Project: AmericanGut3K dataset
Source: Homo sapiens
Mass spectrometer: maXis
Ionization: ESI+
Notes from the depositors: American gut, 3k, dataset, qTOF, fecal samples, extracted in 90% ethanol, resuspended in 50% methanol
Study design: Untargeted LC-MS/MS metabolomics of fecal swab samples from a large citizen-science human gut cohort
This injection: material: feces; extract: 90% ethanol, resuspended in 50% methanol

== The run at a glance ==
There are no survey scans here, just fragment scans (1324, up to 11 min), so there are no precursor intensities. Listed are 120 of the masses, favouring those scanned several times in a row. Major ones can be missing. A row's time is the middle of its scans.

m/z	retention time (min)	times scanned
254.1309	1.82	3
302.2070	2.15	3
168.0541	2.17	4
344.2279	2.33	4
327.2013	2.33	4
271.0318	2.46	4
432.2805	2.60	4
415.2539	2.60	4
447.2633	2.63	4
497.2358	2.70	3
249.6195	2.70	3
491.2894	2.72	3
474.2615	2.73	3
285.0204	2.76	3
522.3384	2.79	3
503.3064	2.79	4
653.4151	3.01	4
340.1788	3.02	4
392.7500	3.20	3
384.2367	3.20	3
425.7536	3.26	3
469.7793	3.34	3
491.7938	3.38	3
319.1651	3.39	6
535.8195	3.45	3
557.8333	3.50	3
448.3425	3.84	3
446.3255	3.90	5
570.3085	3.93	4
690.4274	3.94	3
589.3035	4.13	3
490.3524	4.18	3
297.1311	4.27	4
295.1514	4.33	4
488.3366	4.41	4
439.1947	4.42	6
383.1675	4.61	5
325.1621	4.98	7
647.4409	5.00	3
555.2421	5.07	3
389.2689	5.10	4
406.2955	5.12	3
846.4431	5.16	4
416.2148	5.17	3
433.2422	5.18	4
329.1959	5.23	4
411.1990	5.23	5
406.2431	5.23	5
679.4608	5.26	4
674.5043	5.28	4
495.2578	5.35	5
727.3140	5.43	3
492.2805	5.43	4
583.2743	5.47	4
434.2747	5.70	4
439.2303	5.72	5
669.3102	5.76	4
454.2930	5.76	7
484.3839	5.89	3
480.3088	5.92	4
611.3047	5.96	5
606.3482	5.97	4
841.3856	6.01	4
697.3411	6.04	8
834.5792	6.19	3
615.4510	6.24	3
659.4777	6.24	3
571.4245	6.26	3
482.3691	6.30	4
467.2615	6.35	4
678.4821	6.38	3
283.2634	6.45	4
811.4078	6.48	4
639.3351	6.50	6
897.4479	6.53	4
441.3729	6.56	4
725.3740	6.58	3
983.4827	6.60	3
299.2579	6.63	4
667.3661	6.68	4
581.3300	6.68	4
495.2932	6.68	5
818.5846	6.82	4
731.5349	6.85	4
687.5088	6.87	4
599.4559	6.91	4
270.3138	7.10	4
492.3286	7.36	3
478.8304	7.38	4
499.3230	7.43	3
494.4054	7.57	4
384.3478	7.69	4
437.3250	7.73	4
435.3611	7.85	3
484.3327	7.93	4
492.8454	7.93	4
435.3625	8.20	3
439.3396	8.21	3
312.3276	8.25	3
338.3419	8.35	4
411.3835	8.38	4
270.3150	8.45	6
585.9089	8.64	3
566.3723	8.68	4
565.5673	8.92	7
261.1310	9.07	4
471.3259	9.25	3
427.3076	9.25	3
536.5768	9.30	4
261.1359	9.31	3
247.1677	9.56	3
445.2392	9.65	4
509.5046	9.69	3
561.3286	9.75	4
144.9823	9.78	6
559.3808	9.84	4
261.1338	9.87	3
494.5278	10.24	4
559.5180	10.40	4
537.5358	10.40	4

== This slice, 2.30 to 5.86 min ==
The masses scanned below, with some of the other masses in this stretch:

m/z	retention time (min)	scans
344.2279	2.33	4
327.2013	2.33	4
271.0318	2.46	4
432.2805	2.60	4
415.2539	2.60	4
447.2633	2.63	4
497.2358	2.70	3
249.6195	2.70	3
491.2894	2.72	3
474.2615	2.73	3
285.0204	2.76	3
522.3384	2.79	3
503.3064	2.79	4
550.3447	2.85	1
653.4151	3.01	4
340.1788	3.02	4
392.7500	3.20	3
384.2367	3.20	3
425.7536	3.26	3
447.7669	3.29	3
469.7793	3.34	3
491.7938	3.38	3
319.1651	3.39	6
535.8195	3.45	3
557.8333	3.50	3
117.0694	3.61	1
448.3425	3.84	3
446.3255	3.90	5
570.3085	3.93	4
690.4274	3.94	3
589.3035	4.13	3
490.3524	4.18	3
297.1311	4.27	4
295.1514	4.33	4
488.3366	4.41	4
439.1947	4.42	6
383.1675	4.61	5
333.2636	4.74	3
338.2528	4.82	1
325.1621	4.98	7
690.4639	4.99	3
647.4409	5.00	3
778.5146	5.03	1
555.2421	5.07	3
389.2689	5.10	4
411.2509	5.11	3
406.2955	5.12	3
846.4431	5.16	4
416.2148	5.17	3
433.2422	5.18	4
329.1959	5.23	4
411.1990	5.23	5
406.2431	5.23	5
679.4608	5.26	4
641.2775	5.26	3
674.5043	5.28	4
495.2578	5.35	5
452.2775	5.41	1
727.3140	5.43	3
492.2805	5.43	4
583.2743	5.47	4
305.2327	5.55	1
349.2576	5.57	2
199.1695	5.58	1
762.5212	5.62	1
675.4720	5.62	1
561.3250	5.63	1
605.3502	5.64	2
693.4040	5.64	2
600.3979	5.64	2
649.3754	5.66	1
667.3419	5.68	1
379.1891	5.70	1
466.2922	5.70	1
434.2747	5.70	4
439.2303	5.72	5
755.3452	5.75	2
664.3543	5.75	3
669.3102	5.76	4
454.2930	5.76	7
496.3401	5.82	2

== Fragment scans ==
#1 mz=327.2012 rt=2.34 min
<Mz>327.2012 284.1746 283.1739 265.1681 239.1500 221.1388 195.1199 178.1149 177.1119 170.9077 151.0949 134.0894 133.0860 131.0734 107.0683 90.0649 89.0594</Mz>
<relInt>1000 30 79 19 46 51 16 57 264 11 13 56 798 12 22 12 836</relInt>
The ion is C14H31O8+. Likely class: Organooxygen compounds.
Peak assignments:
- 327.2012: C14H31O8+ (precursor)
- 283.1739: C12H27O7+ (C2H4O lost)
- 221.1388: C10H21O5+
- 177.1119: C8H17O4+
- 133.0860: C6H13O3+
- 89.0594: C4H9O2+

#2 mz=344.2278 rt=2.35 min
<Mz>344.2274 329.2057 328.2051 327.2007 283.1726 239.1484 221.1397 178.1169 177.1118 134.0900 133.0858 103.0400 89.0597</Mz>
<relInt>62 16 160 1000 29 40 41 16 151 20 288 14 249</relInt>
heptaethylene glycol, OCCOCCOCCOCCOCCOCCOCCO; C14H30O8, [M+NH4]+. No standard was run. Likely class: Organooxygen compounds.
Ranked candidates for C14H30O8 [M+NH4]+:
- 0.97 heptaethylene glycol, OCCOCCOCCOCCOCCOCCOCCO
- 0.03 other
Peak assignments:
- 344.2274: C14H34NO8+ (precursor)
- 327.2007: C14H31O8+ (NH3 lost)
- 177.1118: C8H17O4+ from *CCOCCOCCOCCO
- 133.0858: C6H13O3+ from *CCOCCOCCO
- 89.0597: C4H9O2+ from *CCOCCO

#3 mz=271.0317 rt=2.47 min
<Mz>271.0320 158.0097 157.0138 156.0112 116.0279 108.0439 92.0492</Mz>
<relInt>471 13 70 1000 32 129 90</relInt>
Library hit: sulfamethizole; C9H10N4O2S2; [M+H]+; Cc1nnc(NS(=O)(=O)c2ccc(N)cc2)s1. Compound class: Benzenoids > Benzene and substituted derivatives.
Peak assignments:
- 271.0320: C9H11N4O2S2+ (precursor)
- 158.0097: C6H8NS2+
- 156.0112: C6H6NO2S+ from *S(=O)(=O)c1ccc(N)cc1
- 116.0279: C3H6N3S+
- 108.0439: C6H6NO+
- 92.0492: C6H6N+ from *c1ccc(N)cc1

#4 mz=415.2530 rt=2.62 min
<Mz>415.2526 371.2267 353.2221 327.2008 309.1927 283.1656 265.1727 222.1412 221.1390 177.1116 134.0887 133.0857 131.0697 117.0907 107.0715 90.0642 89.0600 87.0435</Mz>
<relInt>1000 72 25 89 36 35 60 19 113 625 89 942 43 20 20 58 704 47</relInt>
[M+H]+ of Nonaethylene glycol (C18H38O10); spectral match. OCCOCCOCCOCCOCCOCCOCCOCCOCCO. Compound class: Organic oxygen compounds / Organooxygen compounds.
Peak assignments:
- 415.2526: C18H39O10+ (precursor)
- 371.2267: C16H35O9+ (C2H4O lost)
- 327.2008: C14H31O8+ from *OCCOCCOCCOCCOCCOCCOCCO
- 221.1390: C10H21O5+ from *CCOCCOCCOCCOCCO
- 177.1116: C8H17O4+ from *CCOCCOCCOCCO
- 133.0857: C6H13O3+ from *CCOCCOCCO
- 131.0697: C6H11O3+
- 89.0600: C4H9O2+ from *CCOCCO
- 87.0435: C4H7O2+

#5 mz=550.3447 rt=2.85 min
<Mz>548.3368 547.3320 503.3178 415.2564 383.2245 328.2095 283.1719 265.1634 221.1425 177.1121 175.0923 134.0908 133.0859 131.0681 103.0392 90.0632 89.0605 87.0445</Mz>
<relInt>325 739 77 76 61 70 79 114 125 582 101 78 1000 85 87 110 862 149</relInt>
Ion C23H52NO13+, likely [M+NH4]+ of C23H48O13; structure open. Likely class: Organooxygen compounds.
Ranked candidates for C23H48O13 [M+NH4]+:
- 0.06 OCCOCCOCCOCCOCCOCCOCCOCCOCCOCCOCCOCO (in silico)
- 0.05 OCCOCCOCCOCCOCCOCCOCCOCCOCCOCCOCC(O)CO (in silico)
- 0.89 other
Peak assignments:
- 265.1634: C12H25O6+
- 177.1121: C8H17O4+
- 133.0859: C6H13O3+
- 103.0392: C4H7O3+
- 89.0605: C4H9O2+
- 87.0445: C4H7O2+

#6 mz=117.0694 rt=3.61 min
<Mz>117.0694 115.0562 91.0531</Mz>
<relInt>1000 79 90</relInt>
The ion is C9H9+.
Peak assignments:
- 117.0694: C9H9+ (precursor)
- 91.0531: C7H7+ (C2H2 lost)

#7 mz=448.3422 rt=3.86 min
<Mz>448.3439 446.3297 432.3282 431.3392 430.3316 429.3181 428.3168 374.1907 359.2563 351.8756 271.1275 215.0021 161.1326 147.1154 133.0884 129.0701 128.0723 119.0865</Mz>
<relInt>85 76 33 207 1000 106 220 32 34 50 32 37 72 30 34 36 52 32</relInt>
The ion is C27H46NO4+. Likely class: Steroids and steroid derivatives.
Peak assignments:
- 448.3439: C27H46NO4+ (precursor)
- 431.3392: C27H45NO3+•
- 430.3316: C27H44NO3+ (H2O lost)
- 161.1326: C12H17+

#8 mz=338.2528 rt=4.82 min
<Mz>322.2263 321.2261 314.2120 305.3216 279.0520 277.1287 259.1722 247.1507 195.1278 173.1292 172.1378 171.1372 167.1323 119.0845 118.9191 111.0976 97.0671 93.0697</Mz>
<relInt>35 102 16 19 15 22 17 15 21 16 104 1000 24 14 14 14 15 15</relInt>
The ion is C16H36NO6+. Another ion of the same compound would help confirm this.
Peak assignments:
- 321.2261: C16H33O6+ (NH3 lost)
- 171.1372: C10H19O2+

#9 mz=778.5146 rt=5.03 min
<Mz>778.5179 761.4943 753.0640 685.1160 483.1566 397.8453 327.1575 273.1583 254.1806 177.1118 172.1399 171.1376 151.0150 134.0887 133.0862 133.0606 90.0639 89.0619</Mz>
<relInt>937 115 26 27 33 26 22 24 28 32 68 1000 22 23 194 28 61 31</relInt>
The ion is C36H76NO16+. Another ion of the same compound would help confirm this.
Peak assignments:
- 778.5179: C36H76NO16+ (precursor)
- 171.1376: C10H19O2+
- 133.0862: C6H13O3+

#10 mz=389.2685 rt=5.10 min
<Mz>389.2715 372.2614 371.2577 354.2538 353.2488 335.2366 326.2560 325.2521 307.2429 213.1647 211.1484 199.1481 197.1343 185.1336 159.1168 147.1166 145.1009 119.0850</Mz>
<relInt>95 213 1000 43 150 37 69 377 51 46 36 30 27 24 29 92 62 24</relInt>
The ion is C24H37O4+. Likely class: Steroids and steroid derivatives.
Peak assignments:
- 389.2715: C24H37O4+ (precursor)
- 371.2577: C24H35O3+ (H2O lost)
- 353.2488: C24H33O2+ (2 H2O lost)
- 325.2521: C23H33O+ (CH2O2 + H2O lost)
- 307.2429: C23H31+
- 147.1166: C11H15+
- 145.1009: C11H13+

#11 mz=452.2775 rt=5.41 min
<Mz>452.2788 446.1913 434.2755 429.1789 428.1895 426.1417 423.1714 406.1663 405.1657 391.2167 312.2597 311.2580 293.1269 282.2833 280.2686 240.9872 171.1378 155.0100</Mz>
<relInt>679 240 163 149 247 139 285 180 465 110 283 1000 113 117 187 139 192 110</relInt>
Fragments are those of a lysophosphatidylethanolamine. Mass fits LPE 16:1, C21H42NO7P, as [M+H]+.
Peak assignments:
- 452.2788: C21H43NO7P+ (precursor)
- 311.2580: C19H35O3+
- 171.1378: C10H19O2+
- 155.0100: C3H8O5P+

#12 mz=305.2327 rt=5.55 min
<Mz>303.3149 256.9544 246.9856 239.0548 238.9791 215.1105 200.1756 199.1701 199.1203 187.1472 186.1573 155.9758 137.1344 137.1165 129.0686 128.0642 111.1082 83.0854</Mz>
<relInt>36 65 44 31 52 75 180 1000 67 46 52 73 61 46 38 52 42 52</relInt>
Ion C16H33O5+, likely [M+H]+ of C16H32O5; structure open. A better scan would help confirm this.
Ranked candidates for C16H32O5 [M+H]+:
- 0.46 2-[2-(2-hydroxyethoxy)ethoxy]ethyl decanoate, CCCCCCCCCC(=O)OCCOCCOCCO
- 0.54 other
Peak assignments:
- 199.1701: C12H23O2+
- 187.1472: C14H19+
- 83.0854: C6H11+

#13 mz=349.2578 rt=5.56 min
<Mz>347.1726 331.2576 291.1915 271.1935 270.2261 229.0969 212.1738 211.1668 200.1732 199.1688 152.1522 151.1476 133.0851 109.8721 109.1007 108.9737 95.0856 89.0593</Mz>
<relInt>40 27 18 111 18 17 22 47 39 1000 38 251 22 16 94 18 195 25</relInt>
[M+H]+ of C18H36O6; best candidate, uncertain: 2-[2-[2-(2-hydroxyethoxy)ethoxy]ethoxy]ethyl decanoate, CCCCCCCCCC(=O)OCCOCCOCCOCCO. Likely class: Fatty Acyls.
Ranked candidates for C18H36O6 [M+H]+:
- 0.70 2-[2-[2-(2-hydroxyethoxy)ethoxy]ethoxy]ethyl decanoate, CCCCCCCCCC(=O)OCCOCCOCCOCCO
- 0.30 other
Peak assignments:
- 199.1688: C12H23O2+
- 151.1476: C11H19+
- 109.1007: C8H13+
- 95.0856: C7H11+

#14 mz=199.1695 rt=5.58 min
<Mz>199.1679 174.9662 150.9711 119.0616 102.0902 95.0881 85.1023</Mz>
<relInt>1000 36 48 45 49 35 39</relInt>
Ion C12H23O2+, likely [M+H]+ of C12H22O2; structure open.

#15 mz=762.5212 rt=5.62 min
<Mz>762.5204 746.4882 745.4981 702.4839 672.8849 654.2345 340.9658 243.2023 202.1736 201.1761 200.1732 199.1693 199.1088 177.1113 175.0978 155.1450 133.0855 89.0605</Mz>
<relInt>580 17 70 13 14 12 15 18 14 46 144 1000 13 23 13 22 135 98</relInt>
Likely CCCCCCCCCC(=O)OCCOCCOCCOCCOCCOCCOCCOCCOCCOCCOCCOCCOCCO (C36H72O15, [M+NH4]+). Likely class: Fatty Acyls.
Ranked candidates for C36H72O15 [M+NH4]+:
- 0.72 CCCCCCCCCC(=O)OCCOCCOCCOCCOCCOCCOCCOCCOCCOCCOCCOCCOCCO
- 0.28 other
Peak assignments:
- 762.5204: C36H76NO15+ (precursor)
- 199.1693: C12H23O2+ from *CCOC(=O)CCCCCCCCC
- 133.0855: C6H13O3+ from *CCOCCOCCO
- 89.0605: C4H9O2+ from *CCOCCO

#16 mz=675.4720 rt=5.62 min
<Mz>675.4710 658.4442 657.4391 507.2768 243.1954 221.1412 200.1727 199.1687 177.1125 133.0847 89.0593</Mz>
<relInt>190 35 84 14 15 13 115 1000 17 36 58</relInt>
[M+NH4]+ of C32H64O13; best candidate, uncertain: CCCCCCCCCC(=O)OCCOCCOCCOCCOCCOCCOCCOCCOCCOCCOCCO. Likely class: Fatty Acyls. The selected precursor is its M+1 isotope peak.

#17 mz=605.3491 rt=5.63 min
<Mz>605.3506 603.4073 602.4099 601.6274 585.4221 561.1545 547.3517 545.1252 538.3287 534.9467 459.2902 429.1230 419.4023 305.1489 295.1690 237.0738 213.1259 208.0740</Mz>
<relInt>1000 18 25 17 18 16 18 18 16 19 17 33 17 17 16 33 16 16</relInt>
The ion is C28H54NaO12+. A better scan would help confirm this.

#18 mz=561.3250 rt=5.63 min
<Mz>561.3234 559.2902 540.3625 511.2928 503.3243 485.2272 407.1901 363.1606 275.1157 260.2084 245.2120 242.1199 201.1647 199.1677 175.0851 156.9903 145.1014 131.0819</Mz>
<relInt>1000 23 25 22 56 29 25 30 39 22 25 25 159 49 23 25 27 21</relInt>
Ion formula probably C26H50NaO11+. A better scan would help confirm this.

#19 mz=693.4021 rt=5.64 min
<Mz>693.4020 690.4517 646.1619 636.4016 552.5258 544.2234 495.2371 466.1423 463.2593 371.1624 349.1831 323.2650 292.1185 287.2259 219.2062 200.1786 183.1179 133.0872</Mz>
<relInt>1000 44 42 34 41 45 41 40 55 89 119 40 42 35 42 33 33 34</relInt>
Ion formula probably C32H62NaO14+. Another ion of the same compound would help confirm this.

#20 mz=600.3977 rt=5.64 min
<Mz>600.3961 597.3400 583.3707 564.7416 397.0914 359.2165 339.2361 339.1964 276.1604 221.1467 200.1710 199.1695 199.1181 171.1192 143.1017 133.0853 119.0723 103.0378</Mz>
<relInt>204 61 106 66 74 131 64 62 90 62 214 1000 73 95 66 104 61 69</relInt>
[M+NH4]+ of C28H54O12; best candidate, uncertain: CCCCCCCCCC(=O)OCCOCCOCCOCCOCCOCCOCCOCCOCC(=O)O. A better scan would help confirm this.
Ranked candidates for C28H54O12 [M+NH4]+:
- 0.67 CCCCCCCCCC(=O)OCCOCCOCCOCCOCCOCCOCCOCCOCC(=O)O
- 0.33 other
Peak assignments:
- 600.3961: C28H58NO12+ (precursor)
- 583.3707: C28H55O12+ (NH3 lost)
- 339.2361: C16H35O7+
- 276.1604: C16H22NO3+
- 199.1695: C12H23O2+
- 133.0853: C6H13O3+
- 103.0378: C4H7O3+

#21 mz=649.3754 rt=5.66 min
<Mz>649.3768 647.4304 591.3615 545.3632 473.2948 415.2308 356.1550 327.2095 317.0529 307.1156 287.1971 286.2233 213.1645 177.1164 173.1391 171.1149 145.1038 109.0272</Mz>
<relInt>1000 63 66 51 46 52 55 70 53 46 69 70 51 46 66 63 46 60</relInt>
Ion formula probably C30H58NaO13+. A better scan would help confirm this.

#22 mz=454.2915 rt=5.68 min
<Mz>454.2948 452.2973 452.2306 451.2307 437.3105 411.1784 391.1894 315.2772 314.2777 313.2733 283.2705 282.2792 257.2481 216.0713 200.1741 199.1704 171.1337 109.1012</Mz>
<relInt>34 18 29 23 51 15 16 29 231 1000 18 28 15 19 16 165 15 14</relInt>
LPE 16:0, C21H44NO7P, [M+H]+; lysophosphatidylethanolamine by its class-specific fragments. Branching and the place of the chain on the backbone are not determined.
Peak assignments:
- 454.2948: C21H45NO7P+ (precursor)
- 313.2733: C19H37O3+

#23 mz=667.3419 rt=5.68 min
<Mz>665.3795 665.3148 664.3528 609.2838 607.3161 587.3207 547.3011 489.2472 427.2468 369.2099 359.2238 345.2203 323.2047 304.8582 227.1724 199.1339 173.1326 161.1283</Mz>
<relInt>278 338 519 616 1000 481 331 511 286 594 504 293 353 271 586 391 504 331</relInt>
Fragments with one fitting formula: 173.1326 C13H17+.

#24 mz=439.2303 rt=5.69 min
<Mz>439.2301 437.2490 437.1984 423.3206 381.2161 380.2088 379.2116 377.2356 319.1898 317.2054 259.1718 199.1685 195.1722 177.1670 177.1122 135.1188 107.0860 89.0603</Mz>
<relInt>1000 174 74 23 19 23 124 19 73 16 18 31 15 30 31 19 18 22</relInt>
Ion formula probably C21H36NaO8+. A better scan would help confirm this.

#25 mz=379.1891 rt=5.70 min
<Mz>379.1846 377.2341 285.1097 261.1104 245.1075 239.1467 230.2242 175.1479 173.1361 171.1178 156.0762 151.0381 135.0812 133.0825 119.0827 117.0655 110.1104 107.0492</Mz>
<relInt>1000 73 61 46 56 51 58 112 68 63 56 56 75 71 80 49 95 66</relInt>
Ion formula probably C22H28NaO4+. A better scan would help confirm this.

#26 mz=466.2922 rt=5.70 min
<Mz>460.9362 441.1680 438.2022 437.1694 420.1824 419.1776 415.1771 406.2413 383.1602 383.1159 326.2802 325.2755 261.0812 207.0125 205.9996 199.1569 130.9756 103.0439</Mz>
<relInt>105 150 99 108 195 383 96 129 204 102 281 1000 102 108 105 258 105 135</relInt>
lysophosphatidylethanolamine; LPE 17:1; C22H44NO7P; [M+H]+.
Peak assignments:
- 130.9756: C3H2NO3P+•

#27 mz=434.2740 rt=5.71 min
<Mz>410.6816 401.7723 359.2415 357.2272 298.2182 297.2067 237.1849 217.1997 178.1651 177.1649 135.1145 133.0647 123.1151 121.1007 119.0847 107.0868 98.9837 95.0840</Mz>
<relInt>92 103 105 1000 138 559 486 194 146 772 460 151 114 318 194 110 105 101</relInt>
Ion C21H40NO8+, likely [M+NH4]+ of C21H36O8; structure open. Likely class: Carboxylic acids and derivatives.
Ranked candidates for C21H36O8 [M+NH4]+:
- 0.42 [7-acetyloxy-4,4-bis(3-acetyloxypropyl)heptyl] acetate, CC(=O)OCCCC(CCCOC(C)=O)(CCCOC(C)=O)CCCOC(C)=O
- 0.10 [(2S,3S,4R)-2,3,4-triacetyloxytridecyl] acetate, CCCCCCCCCC(OC(C)=O)C(OC(C)=O)C(COC(C)=O)OC(C)=O
- 0.04 (4,6,9-triacetyloxy-6,8,8-trimethyldecan-2-yl) acetate, CC(=O)OC(C)CC(CC(C)(CC(C)(C)C(C)OC(C)=O)OC(C)=O)OC(C)=O
- 0.44 other
Peak assignments:
- 359.2415: C19H35O6+ (C2H5NO2 lost)
- 357.2272: C19H33O6+ (C2H7NO2 lost)
- 297.2067: C17H29O4+
- 237.1849: C15H25O2+
- 133.0647: C9H9O+
- 121.1007: C9H13+
- 119.0847: C9H11+

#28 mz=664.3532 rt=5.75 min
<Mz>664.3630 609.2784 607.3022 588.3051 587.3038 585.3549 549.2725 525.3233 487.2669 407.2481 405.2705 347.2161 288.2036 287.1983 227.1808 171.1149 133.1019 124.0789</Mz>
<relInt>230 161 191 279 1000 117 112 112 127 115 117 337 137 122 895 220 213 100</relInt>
Ion formula probably C31H54NO14+. Another ion of the same compound would help confirm this.

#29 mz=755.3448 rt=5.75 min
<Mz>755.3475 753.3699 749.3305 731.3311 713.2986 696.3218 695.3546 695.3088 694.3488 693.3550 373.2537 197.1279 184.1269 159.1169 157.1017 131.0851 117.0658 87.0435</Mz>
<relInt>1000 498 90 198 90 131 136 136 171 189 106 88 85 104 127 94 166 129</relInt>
Ion formula probably C35H56NaO16+. Another ion of the same compound would help confirm this.

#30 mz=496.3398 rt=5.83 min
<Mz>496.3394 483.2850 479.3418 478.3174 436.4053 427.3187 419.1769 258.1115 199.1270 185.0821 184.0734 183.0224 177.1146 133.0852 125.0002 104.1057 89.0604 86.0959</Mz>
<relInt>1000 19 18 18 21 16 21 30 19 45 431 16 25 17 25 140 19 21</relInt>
Lipid: LPC 16:0 (C24H50NO7P, [M+H]+).
Peak assignments:
- 496.3394: C24H51NO7P+ (precursor)
- 185.0821: C12H11NO+•
- 184.0734: C5H15NO4P+
- 125.0002: C2H6O4P+
- 86.0959: C5H12N+

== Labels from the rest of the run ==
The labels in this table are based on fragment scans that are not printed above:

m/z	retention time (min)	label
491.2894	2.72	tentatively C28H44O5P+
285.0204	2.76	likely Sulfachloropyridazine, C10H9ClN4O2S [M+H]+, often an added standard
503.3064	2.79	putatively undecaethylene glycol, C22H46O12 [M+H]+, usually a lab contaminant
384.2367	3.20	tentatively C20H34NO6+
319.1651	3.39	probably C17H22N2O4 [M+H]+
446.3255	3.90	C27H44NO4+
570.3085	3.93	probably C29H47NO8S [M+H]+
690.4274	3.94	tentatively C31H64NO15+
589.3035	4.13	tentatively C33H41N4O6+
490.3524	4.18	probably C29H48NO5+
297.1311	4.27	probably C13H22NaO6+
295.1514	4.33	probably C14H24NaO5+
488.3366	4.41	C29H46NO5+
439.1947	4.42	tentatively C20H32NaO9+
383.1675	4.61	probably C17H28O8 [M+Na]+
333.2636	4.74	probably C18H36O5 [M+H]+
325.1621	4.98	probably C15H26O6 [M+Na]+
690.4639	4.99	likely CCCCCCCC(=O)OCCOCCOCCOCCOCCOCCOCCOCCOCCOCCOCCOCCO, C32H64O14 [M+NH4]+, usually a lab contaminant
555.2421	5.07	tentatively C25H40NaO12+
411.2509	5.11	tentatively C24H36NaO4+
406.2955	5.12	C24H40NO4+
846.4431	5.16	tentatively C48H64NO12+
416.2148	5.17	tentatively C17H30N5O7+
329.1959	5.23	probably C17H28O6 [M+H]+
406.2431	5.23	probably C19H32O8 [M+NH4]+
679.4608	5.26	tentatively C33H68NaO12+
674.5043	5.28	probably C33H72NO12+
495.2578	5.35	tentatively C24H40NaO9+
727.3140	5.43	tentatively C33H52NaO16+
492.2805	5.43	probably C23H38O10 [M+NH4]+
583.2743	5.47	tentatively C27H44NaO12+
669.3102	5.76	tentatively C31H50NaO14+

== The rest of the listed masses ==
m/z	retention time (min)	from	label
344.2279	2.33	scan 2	heptaethylene glycol, C14H30O8 [M+NH4]+, usually a lab contaminant
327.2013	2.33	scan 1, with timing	probably [M+H]+ of the molecule that gives 344.2279 (heptaethylene glycol), usually a lab contaminant
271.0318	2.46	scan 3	putatively sulfamethizole, C9H10N4O2S2 [M+H]+, often an added standard
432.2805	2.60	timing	probably [M+NH4]+ of the molecule that gives 415.2539 (putatively Nonaethylene glycol), usually a lab contaminant
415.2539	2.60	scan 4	putatively Nonaethylene glycol, C18H38O10 [M+H]+, usually a lab contaminant
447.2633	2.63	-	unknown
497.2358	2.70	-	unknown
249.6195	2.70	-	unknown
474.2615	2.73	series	likely a PEG-type polymer or detergent, one of a series with steps of C2H4O
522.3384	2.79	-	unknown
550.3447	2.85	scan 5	probably C23H48O13 [M+NH4]+
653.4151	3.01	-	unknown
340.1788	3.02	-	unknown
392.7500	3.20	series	likely a PEG-type polymer or detergent, one of a series with steps of C2H4O
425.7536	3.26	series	likely a PEG-type polymer or detergent, one of a series with steps of C2H4O
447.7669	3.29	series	likely a PEG-type polymer or detergent, one of a series with steps of C2H4O
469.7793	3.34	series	likely a PEG-type polymer or detergent, one of a series with steps of C2H4O
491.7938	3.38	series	likely a PEG-type polymer or detergent, one of a series with steps of C2H4O
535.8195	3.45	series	likely a PEG-type polymer or detergent, one of a series with steps of C2H4O
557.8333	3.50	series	likely a PEG-type polymer or detergent, one of a series with steps of C2H4O
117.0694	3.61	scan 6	C9H9+
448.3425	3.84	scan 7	C27H46NO4+
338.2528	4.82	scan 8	probably C16H36NO6+
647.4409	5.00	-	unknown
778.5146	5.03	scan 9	probably C36H76NO16+
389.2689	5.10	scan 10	C24H37O4+
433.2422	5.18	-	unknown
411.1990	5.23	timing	probably [M+Na]+ of the molecule that gives 406.2431 (C19H32O8)
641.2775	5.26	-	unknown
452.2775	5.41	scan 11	LPE 16:1, C21H42NO7P [M+H]+
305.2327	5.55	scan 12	probably C16H32O5 [M+H]+
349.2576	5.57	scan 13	tentatively 2-[2-[2-(2-hydroxyethoxy)ethoxy]ethoxy]ethyl decanoate, C18H36O6 [M+H]+, usually a lab contaminant
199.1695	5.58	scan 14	probably C12H22O2 [M+H]+
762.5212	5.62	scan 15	likely CCCCCCCCCC(=O)OCCOCCOCCOCCOCCOCCOCCOCCOCCOCCOCCOCCOCCO, C36H72O15 [M+NH4]+, usually a lab contaminant
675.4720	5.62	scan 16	perhaps an isotope peak of C32H68NO13+
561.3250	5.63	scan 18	tentatively C26H50NaO11+
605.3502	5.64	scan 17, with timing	probably [M+Na]+ of the molecule that gives 600.3979 (C28H54O12), usually a lab contaminant
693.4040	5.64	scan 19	tentatively C32H62NaO14+
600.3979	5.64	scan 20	tentatively CCCCCCCCCC(=O)OCCOCCOCCOCCOCCOCCOCCOCCOCC(=O)O, C28H54O12 [M+NH4]+, usually a lab contaminant
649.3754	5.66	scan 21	tentatively C30H58NaO13+
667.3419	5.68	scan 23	unknown
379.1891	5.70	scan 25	tentatively C22H28NaO4+
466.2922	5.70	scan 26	LPE 17:1, C22H44NO7P [M+H]+
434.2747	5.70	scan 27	probably C21H36O8 [M+NH4]+
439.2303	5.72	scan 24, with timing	probably [M+Na]+ of the molecule that gives 434.2747 (C21H36O8)
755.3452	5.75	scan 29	tentatively C35H56NaO16+
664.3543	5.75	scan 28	tentatively C31H54NO14+
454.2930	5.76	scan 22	LPE 16:0, C21H44NO7P [M+H]+
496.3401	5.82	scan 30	LPC 16:0, C24H50NO7P [M+H]+

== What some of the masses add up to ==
- At 2.33 min, 2 masses probably come from one molecule, heptaethylene glycol (C14H30O8), usually a lab contaminant: 344.2279 [M+NH4]+ and 327.2013 [M+H]+.
- At 2.60 min, 2 masses probably come from one molecule, putatively Nonaethylene glycol (C18H38O10), usually a lab contaminant: 415.2539 [M+H]+ and 432.2805 [M+NH4]+.
- At 5.23 min, 2 masses probably come from one molecule, C19H32O8: 406.2431 [M+NH4]+ and 411.1990 [M+Na]+.
- At 5.64 min, 2 masses probably come from one molecule, tentatively CCCCCCCCCC(=O)OCCOCCOCCOCCOCCOCCOCCOCCOCC(=O)O (C28H54O12), usually a lab contaminant: 600.3979 [M+NH4]+ and 605.3502 [M+Na]+.
- At 5.70 min, 2 masses probably come from one molecule, C21H36O8: 434.2747 [M+NH4]+ and 439.2303 [M+Na]+.